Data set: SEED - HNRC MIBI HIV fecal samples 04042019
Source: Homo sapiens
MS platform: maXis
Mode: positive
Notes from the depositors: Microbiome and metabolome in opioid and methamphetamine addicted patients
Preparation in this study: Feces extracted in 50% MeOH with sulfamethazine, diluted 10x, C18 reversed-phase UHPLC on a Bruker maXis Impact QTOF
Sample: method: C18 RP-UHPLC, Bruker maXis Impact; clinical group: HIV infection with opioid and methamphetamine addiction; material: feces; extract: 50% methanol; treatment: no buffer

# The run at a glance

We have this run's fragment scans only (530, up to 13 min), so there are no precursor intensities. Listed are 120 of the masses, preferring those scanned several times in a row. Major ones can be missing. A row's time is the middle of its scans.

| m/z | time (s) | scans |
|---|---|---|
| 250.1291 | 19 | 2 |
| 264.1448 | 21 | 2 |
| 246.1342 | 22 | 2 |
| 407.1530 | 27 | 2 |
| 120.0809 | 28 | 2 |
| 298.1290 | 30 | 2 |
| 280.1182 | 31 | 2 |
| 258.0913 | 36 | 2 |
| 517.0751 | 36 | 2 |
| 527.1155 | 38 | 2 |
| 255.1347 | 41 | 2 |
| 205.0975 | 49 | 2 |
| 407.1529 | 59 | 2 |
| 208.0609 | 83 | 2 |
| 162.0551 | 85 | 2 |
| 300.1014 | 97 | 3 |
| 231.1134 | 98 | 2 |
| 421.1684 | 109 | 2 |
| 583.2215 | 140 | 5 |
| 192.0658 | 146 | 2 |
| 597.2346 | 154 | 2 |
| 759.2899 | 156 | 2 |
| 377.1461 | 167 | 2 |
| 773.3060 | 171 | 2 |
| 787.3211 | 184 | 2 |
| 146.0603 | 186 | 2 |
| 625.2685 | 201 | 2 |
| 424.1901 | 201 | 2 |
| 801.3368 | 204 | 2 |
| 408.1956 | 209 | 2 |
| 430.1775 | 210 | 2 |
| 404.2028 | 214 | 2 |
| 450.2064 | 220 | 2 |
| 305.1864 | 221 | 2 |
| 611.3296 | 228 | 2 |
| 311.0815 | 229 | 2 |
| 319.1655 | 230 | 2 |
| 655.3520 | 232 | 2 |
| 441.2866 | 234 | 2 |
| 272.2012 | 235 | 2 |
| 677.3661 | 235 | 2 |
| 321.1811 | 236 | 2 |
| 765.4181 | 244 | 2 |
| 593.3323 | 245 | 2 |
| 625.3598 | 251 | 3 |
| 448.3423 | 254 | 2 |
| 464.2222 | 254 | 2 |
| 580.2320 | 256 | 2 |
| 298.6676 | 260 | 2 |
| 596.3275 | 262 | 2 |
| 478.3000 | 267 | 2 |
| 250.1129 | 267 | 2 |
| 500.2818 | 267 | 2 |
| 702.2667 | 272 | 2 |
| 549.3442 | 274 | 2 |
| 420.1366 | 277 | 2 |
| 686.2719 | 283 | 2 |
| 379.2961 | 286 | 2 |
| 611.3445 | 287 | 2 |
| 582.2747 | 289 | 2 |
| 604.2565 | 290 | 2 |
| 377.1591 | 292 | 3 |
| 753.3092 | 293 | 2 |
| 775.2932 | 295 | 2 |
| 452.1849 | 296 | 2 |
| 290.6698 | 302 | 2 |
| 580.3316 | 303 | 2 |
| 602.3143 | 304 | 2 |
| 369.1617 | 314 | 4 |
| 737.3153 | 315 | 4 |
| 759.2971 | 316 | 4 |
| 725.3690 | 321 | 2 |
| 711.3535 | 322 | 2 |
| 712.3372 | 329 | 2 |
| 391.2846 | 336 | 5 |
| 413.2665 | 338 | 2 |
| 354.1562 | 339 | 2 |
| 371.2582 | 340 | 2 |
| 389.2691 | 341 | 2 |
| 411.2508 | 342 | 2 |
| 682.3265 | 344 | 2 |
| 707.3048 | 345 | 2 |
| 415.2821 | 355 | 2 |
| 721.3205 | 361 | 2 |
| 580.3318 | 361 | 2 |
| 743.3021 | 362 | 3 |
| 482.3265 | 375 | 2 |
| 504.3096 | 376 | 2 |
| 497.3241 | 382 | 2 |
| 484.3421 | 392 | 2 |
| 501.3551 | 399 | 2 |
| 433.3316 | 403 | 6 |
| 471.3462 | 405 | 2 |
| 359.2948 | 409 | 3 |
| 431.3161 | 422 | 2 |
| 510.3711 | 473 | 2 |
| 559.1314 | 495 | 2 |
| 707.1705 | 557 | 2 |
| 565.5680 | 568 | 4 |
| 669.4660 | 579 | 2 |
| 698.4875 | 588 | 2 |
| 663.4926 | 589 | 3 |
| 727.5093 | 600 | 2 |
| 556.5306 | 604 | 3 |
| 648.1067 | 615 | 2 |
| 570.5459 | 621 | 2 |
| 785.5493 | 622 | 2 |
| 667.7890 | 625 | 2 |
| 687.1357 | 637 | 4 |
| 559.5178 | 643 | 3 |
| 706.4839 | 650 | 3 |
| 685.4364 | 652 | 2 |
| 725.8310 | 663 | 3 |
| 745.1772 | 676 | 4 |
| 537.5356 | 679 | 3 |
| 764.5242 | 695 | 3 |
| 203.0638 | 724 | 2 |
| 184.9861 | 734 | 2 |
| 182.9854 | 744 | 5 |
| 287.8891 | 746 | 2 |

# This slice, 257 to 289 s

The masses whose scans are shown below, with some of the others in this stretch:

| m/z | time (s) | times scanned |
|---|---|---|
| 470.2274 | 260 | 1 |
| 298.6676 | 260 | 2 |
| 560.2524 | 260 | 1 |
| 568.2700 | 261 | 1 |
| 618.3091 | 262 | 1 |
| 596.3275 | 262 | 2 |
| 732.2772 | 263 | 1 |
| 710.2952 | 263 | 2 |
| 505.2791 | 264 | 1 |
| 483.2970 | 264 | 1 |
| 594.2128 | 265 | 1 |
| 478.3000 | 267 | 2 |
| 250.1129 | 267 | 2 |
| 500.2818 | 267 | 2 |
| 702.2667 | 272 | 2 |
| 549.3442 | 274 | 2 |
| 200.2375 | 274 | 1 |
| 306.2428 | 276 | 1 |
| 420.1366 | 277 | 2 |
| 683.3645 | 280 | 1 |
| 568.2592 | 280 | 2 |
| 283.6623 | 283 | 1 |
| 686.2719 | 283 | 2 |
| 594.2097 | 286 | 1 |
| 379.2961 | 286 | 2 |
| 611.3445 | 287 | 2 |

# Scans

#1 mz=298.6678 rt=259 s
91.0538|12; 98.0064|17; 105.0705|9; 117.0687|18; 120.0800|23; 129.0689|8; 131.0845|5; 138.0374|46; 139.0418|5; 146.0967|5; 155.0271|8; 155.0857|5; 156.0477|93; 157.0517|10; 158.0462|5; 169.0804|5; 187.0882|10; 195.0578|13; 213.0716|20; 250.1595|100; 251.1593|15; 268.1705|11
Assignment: Small ions: 91.0538 C7H7+. No formula scored well. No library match.

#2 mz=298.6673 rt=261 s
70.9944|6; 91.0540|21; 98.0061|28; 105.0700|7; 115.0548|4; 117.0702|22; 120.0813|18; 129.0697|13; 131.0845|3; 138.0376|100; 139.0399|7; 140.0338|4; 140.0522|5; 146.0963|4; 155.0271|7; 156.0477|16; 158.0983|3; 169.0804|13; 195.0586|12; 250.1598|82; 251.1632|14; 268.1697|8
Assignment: Small ions: 91.0540 C7H7+. Commonly read as 91.0540 (benzyl or tropylium), though other structures fit. No formula scored well. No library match.

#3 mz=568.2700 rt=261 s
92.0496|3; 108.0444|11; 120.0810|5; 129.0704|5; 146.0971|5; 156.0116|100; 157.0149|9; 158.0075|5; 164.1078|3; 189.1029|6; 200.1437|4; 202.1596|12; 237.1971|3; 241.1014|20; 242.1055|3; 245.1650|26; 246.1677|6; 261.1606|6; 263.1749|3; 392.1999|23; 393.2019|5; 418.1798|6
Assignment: Ion C27H42N3O8S+, likely [M+H]+ of C27H41N3O8S; structure open.
Peak formulas, by exact mass:
- 108.0444 = C6H6NO+
- 120.0810 = C8H10N+
- 129.0704 = C10H9+
- 146.0971 = C10H12N+
- 156.0116 = C6H6NO2S+
- 158.0075 = C5H4NO5+
- 189.1029 = C11H13N2O+
- 202.1596 = C14H20N+
- 245.1650 = C15H21N2O+
- 261.1606 = C15H21N2O2+
- 392.1999 = C20H30N3O3S+
- 418.1798 = C21H28N3O4S+

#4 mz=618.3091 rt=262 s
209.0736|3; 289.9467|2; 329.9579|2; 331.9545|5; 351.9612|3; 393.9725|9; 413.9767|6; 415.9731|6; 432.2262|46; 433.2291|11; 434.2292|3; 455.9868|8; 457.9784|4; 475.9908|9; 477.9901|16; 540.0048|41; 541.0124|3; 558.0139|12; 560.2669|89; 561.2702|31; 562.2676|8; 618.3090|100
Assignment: Ion C32H45N5NaO4S+, likely [M+Na]+ of C32H45N5O4S; structure open.
Chance of each structure for C32H45N5O4S [M+Na]+:
- CC(C)C(NC(=O)N(C)Cc1csc(C(C)(C)O)n1)C(=O)NC(Cc1ccccc1)CC(O)C(N)Cc1ccccc1, p=0.11
- not listed, p=0.89
Peak formulas, by exact mass:
- 432.2262 = C24H31N3NaO3+
- 618.3090 = C32H45N5NaO4S+ precursor

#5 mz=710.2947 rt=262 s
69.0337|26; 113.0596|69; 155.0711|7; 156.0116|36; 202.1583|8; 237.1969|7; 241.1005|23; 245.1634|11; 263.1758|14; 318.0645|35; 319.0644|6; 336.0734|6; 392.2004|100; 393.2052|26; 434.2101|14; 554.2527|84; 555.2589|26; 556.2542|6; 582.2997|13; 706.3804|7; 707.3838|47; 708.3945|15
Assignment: Small ions: 155.0711 C8H11O3+, 113.0596 C6H9O2+, 69.0337 C4H5O+. No formula scored well. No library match.

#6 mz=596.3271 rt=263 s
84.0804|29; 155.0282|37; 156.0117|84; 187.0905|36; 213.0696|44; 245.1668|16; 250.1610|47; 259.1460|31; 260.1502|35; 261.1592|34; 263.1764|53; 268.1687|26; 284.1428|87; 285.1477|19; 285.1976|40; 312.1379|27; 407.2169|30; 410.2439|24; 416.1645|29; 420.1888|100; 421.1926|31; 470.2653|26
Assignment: Comes out with scan 4, and the two masses fit one molecule, C32H45N5O4S, as [M+Na]+ there and [M+H]+ here. Tentatively CC(C)C(NC(=O)N(C)Cc1csc(C(C)(C)O)n1)C(=O)NC(Cc1ccccc1)CC(O)C(N)Cc1ccccc1 (C32H45N5O4S, [M+H]+). A better scan would help confirm this.
Chance of each structure for C32H45N5O4S [M+H]+:
- CC(C)C(NC(=O)N(C)Cc1csc(C(C)(C)O)n1)C(=O)NC(Cc1ccccc1)CC(O)C(N)Cc1ccccc1, p=0.51
- CC(C)C1=NC(CN(C)C(=O)NC(C(=O)NC(Cc2ccccc2)CC(O)C(N)Cc2ccccc2)C(C)C)=CS1=O, p=0.03
- CC(C)c1scc(CN(C)C(=O)NC(C(=O)NC(Cc2ccccc2)CC(O)C(N)Cc2ccccc2)C(C)C)[n+]1[O-], p=0.03
- not listed, p=0.43
Peak formulas, by exact mass:
- 84.0804 = C5H10N+
- 155.0282 = C6H7N2OS+
- 156.0117 = C6H6NO2S+
- 187.0905 = C8H15N2OS+
- 260.1502 = C13H18N5O+
- 261.1592 = C15H21N2O2+
- 263.1764 = C15H23N2O2+
- 285.1976 = C18H25N2O+
- 407.2169 = C25H31N2OS+
- 410.2439 = C24H32N3O3+
- 416.1645 = C21H26N3O4S+
- 420.1888 = C25H28N2O2S+•

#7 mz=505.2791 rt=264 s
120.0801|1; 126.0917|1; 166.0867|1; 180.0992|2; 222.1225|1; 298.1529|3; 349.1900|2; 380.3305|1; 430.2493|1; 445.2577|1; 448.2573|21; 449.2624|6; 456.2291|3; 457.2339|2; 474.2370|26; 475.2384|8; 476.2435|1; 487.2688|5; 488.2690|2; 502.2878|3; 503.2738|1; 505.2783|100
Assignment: Ion C27H38N4NaO4+, likely [M+Na]+ of C27H38N4O4; structure open. This ion alone may not settle the call.
Peak formulas, by exact mass:
- 120.0801 = C8H10N+
- 180.0992 = C8H15NNaO2+
- 298.1529 = C15H21N3NaO2+
- 430.2493 = C27H32N3O2+
- 448.2573 = C25H35N3NaO3+ loss of C2H3NO
- 474.2370 = C26H33N3NaO4+ loss of CH5N
- 487.2688 = C27H36N4NaO3+ loss of H2O

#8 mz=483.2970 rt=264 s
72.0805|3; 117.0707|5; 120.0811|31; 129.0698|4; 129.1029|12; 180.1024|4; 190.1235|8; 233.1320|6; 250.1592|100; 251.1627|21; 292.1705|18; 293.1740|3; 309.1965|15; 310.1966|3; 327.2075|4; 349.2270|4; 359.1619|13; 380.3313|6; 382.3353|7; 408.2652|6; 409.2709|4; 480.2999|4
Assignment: Elutes with scan 7, and the two masses fit one molecule, C27H38N4O4, as [M+Na]+ there and [M+H]+ here. That would make the ion C27H39N4O4+.
Peak formulas, by exact mass:
- 117.0707 = C9H9+
- 120.0811 = C8H10N+
- 129.1029 = C6H13N2O+
- 180.1024 = C10H14NO2+
- 190.1235 = C12H16NO+
- 233.1320 = C18H17+
- 250.1592 = C18H20N+
- 292.1705 = C20H22NO+
- 309.1965 = C20H25N2O+
- 408.2652 = C25H34N3O2+ loss of C2H5NO2

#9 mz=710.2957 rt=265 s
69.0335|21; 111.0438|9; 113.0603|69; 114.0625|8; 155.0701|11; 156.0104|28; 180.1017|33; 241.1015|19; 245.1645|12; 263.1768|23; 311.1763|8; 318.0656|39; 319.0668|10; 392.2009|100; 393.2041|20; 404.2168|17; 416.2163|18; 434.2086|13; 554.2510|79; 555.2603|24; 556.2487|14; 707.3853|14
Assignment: Small ions: 113.0603 C6H9O2+, 69.0335 C4H5O+. No formula scored well. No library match.

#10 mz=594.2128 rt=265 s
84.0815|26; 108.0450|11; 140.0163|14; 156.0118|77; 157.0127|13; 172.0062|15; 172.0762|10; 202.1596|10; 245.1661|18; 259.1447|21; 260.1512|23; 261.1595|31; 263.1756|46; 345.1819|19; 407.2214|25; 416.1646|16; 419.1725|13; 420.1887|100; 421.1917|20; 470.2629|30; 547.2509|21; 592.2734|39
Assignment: Small ions: 108.0450 C6H6NO+, 84.0815 C5H10N+. Commonly read as 84.0815 (lysine or pipecolate immonium), though other structures fit. Candidate ion formulas, none certain: C27H36N3O10S+ 0.25. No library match.

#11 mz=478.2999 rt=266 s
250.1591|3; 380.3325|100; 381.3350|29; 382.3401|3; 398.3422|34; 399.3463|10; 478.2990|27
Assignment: Tentative composition C27H44NO4S+. Likely class: Steroids and steroid derivatives.
Peak formulas, by exact mass:
- 380.3325 = C27H42N+ loss of H2O4S
- 398.3422 = C27H44NO+ loss of SO3
- 478.2990 = C27H44NO4S+ precursor

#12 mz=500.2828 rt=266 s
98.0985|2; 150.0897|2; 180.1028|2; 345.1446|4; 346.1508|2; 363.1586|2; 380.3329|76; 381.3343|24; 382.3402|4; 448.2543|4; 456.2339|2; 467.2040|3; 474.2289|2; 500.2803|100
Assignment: Tentative composition C27H43NNaO4S+.

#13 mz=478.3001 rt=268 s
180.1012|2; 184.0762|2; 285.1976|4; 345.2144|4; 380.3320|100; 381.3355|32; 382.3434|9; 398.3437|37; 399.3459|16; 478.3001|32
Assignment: Tentative composition C27H44NO4S+.
Peak formulas, by exact mass:
- 380.3320 = C27H42N+ loss of H2O4S
- 398.3437 = C27H44NO+ loss of SO3
- 478.3001 = C27H44NO4S+ precursor

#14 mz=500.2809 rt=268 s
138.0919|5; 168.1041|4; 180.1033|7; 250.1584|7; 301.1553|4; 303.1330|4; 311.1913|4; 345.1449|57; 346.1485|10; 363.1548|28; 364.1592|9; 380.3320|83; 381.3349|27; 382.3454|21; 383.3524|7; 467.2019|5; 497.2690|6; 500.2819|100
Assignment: Tentative composition C27H43NNaO4S+. A better scan would help confirm this.

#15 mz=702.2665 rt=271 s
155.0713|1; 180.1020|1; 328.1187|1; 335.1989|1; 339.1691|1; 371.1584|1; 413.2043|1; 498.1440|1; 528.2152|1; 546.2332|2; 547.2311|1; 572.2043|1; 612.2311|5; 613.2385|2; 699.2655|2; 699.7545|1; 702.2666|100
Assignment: Candidate ion formulas, none certain: C37H40N3O11+ 0.11. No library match.

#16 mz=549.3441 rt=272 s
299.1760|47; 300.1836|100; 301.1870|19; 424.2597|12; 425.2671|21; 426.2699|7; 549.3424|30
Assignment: Ion C32H45N4O4+, likely [M+H]+ of C32H44N4O4; structure open. Likely class: Tetrapyrroles and derivatives. A better scan would help confirm this.
Peak formulas, by exact mass:
- 299.1760 = C18H23N2O2+
- 300.1836 = C18H24N2O2+•
- 424.2597 = C25H34N3O3+
- 549.3424 = C32H45N4O4+ precursor

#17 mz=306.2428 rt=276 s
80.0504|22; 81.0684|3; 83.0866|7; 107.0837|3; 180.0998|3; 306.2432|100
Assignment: Tentative composition C19H32NO2+.
Peak formulas, by exact mass:
- 80.0504 = C5H6N+
- 83.0866 = C6H11+
- 306.2432 = C19H32NO2+ precursor

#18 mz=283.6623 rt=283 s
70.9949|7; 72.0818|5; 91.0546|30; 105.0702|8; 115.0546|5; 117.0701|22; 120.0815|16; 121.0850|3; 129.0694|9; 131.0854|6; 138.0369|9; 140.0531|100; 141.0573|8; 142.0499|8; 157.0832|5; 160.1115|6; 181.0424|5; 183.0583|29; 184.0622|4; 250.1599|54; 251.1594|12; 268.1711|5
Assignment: No formula scored well. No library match.

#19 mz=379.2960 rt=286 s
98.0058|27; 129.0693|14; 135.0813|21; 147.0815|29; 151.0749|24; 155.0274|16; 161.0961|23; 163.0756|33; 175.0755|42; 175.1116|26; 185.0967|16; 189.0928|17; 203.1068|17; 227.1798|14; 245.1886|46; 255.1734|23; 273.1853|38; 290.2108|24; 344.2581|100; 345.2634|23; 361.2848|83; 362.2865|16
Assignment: Tentative composition C22H39N2O3+.
Peak formulas, by exact mass:
- 129.0693 = C10H9+
- 135.0813 = C9H11O+
- 147.0815 = C10H11O+
- 151.0749 = C9H11O2+
- 161.0961 = C11H13O+
- 163.0756 = C10H11O2+
- 175.0755 = C11H11O2+
- 175.1116 = C12H15O+
- 185.0967 = C13H13O+
- 203.1068 = C13H15O2+
- 290.2108 = C18H28NO2+ loss of C4H11NO
- 344.2581 = C22H34NO2+ loss of H2O + NH3
- 361.2848 = C22H37N2O2+ loss of H2O

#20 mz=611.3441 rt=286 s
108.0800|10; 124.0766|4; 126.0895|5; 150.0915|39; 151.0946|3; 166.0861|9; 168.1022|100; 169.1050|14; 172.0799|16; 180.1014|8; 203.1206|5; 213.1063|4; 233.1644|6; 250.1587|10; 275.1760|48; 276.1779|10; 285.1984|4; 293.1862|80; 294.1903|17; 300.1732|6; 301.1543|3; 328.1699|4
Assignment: Tentative composition C33H47N4O7+. Likely class: Tetrapyrroles and derivatives.
Peak formulas, by exact mass:
- 108.0800 = C7H10N+
- 124.0766 = C7H10NO+
- 150.0915 = C9H12NO+
- 166.0861 = C9H12NO2+
- 168.1022 = C9H14NO2+
- 180.1014 = C10H14NO2+
- 233.1644 = C14H21N2O+
- 250.1587 = C18H20N+
- 275.1760 = C16H23N2O2+
- 293.1862 = C16H25N2O3+

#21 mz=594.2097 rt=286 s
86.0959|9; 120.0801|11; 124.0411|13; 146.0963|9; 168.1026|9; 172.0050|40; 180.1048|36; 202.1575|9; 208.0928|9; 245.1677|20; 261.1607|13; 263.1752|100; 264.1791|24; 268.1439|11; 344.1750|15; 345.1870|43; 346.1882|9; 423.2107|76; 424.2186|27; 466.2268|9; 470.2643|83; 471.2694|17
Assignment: Small ions: 168.1026 C9H14NO2+, 146.0963 C10H12N+, 86.0959 C5H12N+. No formula scored well. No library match.

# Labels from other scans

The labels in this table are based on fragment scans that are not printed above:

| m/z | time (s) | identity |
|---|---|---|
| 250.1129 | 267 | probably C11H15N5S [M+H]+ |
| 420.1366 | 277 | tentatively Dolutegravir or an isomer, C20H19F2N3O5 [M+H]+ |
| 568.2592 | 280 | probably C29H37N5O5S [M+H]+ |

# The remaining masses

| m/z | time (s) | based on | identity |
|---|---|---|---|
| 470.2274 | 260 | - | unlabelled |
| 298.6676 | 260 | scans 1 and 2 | unlabelled |
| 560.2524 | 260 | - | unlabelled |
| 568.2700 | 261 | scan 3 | probably C27H41N3O8S [M+H]+ |
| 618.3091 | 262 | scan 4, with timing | probably [M+Na]+ of the molecule that gives 596.3275 (C32H45N5O4S) |
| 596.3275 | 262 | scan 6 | tentatively CC(C)C(NC(=O)N(C)Cc1csc(C(C)(C)O)n1)C(=O)NC(Cc1ccccc1)CC(O)C(N)Cc1ccccc1, C32H45N5O4S [M+H]+ |
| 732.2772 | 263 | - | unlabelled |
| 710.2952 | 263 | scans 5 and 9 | unlabelled |
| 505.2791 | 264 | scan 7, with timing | probably [M+Na]+ of the molecule that gives 483.2970 (C27H38N4O4) |
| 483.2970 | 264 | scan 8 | probably C27H38N4O4 [M+H]+ |
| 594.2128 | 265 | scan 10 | unlabelled |
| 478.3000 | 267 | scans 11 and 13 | tentatively C27H44NO4S+ |
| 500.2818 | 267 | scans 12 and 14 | tentatively C27H43NNaO4S+ |
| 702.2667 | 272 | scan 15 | unlabelled |
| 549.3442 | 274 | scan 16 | probably C32H44N4O4 [M+H]+ |
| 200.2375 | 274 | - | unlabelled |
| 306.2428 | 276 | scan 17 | tentatively C19H32NO2+ |
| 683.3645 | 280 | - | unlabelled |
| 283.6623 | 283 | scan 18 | unlabelled |
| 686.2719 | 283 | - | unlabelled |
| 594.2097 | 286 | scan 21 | unlabelled |
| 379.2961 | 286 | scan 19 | tentatively C22H39N2O3+ |
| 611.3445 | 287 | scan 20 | tentatively C33H47N4O7+ |

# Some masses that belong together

- At 262 s, 2 masses probably come from one molecule, tentatively CC(C)C(NC(=O)N(C)Cc1csc(C(C)(C)O)n1)C(=O)NC(Cc1ccccc1)CC(O)C(N)Cc1ccccc1 (C32H45N5O4S): 596.3275 [M+H]+ and 618.3091 [M+Na]+.
- At 264 s, 2 masses probably come from one molecule, C27H38N4O4: 483.2970 [M+H]+ and 505.2791 [M+Na]+.